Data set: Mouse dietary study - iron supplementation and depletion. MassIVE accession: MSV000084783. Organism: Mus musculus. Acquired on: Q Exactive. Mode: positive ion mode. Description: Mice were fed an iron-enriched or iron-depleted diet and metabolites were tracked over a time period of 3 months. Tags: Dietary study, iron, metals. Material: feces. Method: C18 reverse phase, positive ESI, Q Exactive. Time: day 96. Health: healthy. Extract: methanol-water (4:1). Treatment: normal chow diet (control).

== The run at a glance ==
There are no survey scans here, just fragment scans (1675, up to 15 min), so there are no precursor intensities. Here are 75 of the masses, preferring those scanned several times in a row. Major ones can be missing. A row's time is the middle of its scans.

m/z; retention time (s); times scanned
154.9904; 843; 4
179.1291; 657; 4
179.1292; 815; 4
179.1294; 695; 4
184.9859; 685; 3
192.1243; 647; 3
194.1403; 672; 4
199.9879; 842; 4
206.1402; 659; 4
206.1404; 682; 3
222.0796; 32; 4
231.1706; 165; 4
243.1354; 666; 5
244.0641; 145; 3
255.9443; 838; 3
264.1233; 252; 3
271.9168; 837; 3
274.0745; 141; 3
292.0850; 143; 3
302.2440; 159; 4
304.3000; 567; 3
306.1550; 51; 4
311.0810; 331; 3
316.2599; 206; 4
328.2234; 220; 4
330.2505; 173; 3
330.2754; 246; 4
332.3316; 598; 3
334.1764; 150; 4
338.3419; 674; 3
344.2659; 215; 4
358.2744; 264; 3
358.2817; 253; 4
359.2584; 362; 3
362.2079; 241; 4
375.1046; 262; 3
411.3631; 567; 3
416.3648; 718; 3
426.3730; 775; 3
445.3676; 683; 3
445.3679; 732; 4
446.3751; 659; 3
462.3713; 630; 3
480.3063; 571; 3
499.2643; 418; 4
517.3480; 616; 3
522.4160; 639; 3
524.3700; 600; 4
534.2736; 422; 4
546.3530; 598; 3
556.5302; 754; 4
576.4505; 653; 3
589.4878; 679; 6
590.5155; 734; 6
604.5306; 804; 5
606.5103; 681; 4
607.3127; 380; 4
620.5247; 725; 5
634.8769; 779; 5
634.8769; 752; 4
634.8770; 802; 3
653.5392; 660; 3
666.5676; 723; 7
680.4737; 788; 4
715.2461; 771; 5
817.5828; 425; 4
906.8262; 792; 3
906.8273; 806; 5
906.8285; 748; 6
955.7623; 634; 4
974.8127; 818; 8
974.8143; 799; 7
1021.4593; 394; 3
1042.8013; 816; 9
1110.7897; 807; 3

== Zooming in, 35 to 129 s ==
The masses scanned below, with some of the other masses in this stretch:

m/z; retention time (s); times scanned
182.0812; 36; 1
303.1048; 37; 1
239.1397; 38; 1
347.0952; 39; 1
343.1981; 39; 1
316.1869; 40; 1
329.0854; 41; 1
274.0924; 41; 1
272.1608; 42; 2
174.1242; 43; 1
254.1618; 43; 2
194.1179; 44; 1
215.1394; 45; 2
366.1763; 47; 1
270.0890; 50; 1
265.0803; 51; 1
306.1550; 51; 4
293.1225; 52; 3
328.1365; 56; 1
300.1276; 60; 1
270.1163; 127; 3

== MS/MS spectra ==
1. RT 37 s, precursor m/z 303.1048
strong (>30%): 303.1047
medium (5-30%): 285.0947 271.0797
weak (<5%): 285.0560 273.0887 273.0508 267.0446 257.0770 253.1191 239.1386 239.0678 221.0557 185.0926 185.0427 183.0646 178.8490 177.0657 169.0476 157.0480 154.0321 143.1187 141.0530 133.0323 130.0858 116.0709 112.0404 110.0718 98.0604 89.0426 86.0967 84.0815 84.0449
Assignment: Precursor loses H2O to 285.0947, CH4O to 271.0797, C6H10O4 to 157.0480. Low-mass fragments fit 116.0709 C5H10NO2+, 98.0604 C5H8NO+, 86.0967 C5H12N+, 84.0815 C5H10N+, 84.0449 C4H6NO+.

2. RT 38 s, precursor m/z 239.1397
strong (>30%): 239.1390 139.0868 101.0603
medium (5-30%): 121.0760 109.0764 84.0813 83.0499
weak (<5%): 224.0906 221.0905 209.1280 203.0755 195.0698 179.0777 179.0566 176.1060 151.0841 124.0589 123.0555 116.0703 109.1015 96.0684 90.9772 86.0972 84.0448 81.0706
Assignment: Fragments: 139.0868 C7H11N2O+, 121.0760 C7H9N2+, 109.0764 C6H9N2+, 101.0603 C5H9O2+, 84.0813 C5H10N+, 83.0499 C5H7O+. Ion formula C12H19N2O3+; adduct and structure open.

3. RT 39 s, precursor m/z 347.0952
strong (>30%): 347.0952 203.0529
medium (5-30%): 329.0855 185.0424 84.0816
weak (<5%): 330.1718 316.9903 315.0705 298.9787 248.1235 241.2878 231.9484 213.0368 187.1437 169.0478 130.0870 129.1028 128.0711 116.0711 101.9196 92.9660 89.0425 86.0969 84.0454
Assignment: Candidate ion formulas, none certain: C10H15N6O8+ 0.16. Precursor loses H2O to 329.0855, C6H10O5 to 185.0424. Low-mass fragments fit 130.0870 C6H12NO2+, 129.1028 C6H13N2O+, 116.0711 C5H10NO2+, 86.0969 C5H12N+, 84.0816 C5H10N+.

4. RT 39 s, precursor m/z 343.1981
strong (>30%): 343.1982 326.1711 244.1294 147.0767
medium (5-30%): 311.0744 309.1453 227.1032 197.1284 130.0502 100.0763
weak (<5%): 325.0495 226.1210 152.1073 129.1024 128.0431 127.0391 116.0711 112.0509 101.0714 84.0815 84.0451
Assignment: Fragment formulas: 326.1711 C15H24N3O5+, 244.1294 C10H18N3O4+, 227.1032 C10H15N2O4+, 147.0767 C5H11N2O3+. Tentatively Val-Pro-Gln, CC(C)C(N)C(=O)N1CCCC1C(=O)NC(CCC(N)=O)C(=O)O or a related isomer (C15H26N4O5, [M+H]+).

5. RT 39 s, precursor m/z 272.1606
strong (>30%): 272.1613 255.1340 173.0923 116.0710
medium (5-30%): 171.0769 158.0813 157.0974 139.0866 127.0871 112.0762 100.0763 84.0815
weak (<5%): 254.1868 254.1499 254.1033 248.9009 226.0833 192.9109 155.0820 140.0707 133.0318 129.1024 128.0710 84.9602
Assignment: Likely formula C12H21N3O4 ([M+H]+, ion C12H22N3O4+). Likely class: Carboxylic acids and derivatives.

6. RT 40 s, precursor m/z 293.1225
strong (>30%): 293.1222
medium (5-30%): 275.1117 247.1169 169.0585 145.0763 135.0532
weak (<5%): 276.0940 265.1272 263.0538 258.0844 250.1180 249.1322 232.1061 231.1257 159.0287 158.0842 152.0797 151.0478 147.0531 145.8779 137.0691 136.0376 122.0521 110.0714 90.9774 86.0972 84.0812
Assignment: Likely formula C11H18N4O4 ([M+Na]+, ion C11H18N4NaO4+). Likely class: Carboxylic acids and derivatives. A better scan would help confirm this.

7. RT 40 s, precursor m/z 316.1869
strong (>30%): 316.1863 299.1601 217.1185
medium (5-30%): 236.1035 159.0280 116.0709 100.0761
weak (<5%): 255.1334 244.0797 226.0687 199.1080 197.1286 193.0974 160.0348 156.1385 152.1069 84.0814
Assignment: Fragments: 299.1601 C14H23N2O5+, 236.1035 C11H14N3O3+, 217.1185 C9H17N2O4+, 160.0348 C4H6N3O4+, 116.0709 C5H10NO2+, 100.0761 C5H10NO+. Likely formula C14H25N3O5 ([M+H]+, ion C14H26N3O5+).

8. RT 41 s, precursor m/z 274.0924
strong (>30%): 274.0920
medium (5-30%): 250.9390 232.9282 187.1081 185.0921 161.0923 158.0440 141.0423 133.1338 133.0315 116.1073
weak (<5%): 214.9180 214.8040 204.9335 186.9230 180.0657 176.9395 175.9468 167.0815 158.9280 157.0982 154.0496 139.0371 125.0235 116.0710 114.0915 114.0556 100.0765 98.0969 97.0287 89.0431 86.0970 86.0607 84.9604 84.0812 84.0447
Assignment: Likely inorganic or metal-containing ion. A better scan would help confirm this.

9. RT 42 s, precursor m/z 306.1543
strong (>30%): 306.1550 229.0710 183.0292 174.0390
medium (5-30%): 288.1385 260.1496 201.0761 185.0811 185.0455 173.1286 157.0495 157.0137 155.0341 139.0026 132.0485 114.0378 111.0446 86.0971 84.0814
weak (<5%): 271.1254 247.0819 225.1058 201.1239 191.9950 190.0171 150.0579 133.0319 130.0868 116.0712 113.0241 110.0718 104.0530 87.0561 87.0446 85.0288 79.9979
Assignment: Fragments: 229.0710 C10H13O6+, 185.0811 C9H13O4+, 157.0495 C7H9O4+, 157.0137 C6H5O5+, 155.0341 C7H7O4+, 111.0446 C6H7O2+. Ion formula probably C13H24NO7+.

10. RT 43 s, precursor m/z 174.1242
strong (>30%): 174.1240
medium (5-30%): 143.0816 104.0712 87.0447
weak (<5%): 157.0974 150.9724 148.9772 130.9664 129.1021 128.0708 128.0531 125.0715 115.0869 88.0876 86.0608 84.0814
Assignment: Likely formula C7H15N3O2 ([M+H]+, ion C7H16N3O2+). Likely class: Carboxylic acids and derivatives.
Possible structures for C7H15N3O2 [M+H]+ (probability):
CN=C(NC)NCCCC(=O)O (in silico): 0.23
none of these: 0.77

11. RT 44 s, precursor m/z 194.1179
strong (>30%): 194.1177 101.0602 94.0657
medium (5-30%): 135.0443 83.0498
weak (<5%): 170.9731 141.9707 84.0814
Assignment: Peaks explained: 135.0443 C8H7O2+, 101.0602 C5H9O2+, 94.0657 C6H8N+, 83.0498 C5H7O+. Ion formula C11H16NO2+; adduct and structure open.

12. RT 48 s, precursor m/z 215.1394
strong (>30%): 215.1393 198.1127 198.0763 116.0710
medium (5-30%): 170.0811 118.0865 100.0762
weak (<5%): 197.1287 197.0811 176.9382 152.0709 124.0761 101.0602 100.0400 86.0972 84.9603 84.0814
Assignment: Likely formula C10H18N2O3 ([M+H]+, ion C10H19N2O3+). Likely class: Carboxylic acids and derivatives.

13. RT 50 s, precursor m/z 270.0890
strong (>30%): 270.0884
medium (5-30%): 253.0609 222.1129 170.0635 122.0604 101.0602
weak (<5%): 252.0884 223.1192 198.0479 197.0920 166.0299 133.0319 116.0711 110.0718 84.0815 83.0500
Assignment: Candidate ion formulas, none certain: C12H17NO4P+ 0.80. Low-mass fragments fit 122.0604 C7H8NO+, 116.0711 C5H10NO2+, 101.0602 C5H9O2+, 84.0815 C5H10N+, 83.0500 C5H7O+.

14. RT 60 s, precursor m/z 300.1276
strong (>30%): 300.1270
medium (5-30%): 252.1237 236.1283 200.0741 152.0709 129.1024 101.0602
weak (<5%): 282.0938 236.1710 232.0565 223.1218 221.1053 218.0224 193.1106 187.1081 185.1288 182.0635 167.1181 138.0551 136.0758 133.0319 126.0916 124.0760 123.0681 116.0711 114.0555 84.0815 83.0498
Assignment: Precursor loses CH4S to 252.1237. Low-mass fragments fit 152.0709 C8H10NO2+, 116.0711 C5H10NO2+, 101.0602 C5H9O2+, 84.0815 C5H10N+, 83.0498 C5H7O+.

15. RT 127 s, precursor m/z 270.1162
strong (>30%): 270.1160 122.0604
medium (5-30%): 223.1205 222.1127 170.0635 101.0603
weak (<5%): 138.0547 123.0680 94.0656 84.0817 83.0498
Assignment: Candidate ion formulas, none certain: C13H20NO3S+ 0.88. The first would be C13H19NO3S as [M+H]+. Precursor loses CH4S to 222.1127. Low-mass fragments fit 122.0604 C7H8NO+, 101.0603 C5H9O2+, 94.0656 C6H8N+, 83.0498 C5H7O+.

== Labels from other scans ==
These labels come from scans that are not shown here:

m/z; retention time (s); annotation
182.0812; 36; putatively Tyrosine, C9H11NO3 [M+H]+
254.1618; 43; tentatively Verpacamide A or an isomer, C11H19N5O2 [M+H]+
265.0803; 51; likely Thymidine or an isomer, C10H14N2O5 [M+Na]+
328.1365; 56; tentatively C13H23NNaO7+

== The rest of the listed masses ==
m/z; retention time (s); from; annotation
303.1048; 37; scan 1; not assigned
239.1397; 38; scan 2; C12H19N2O3+
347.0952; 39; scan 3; not assigned
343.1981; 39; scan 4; tentatively Val-Pro-Gln or an isomer, C15H26N4O5 [M+H]+
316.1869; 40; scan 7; probably C14H25N3O5 [M+H]+
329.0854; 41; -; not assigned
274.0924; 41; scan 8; probably an inorganic or metal-containing ion
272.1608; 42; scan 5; probably C12H21N3O4 [M+H]+
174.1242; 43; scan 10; probably C7H15N3O2 [M+H]+
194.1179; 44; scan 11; C11H16NO2+
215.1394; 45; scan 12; probably C10H18N2O3 [M+H]+
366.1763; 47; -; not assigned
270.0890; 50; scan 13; not assigned
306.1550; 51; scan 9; tentatively C13H24NO7+
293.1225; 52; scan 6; probably C11H18N4O4 [M+Na]+
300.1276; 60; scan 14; not assigned
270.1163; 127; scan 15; not assigned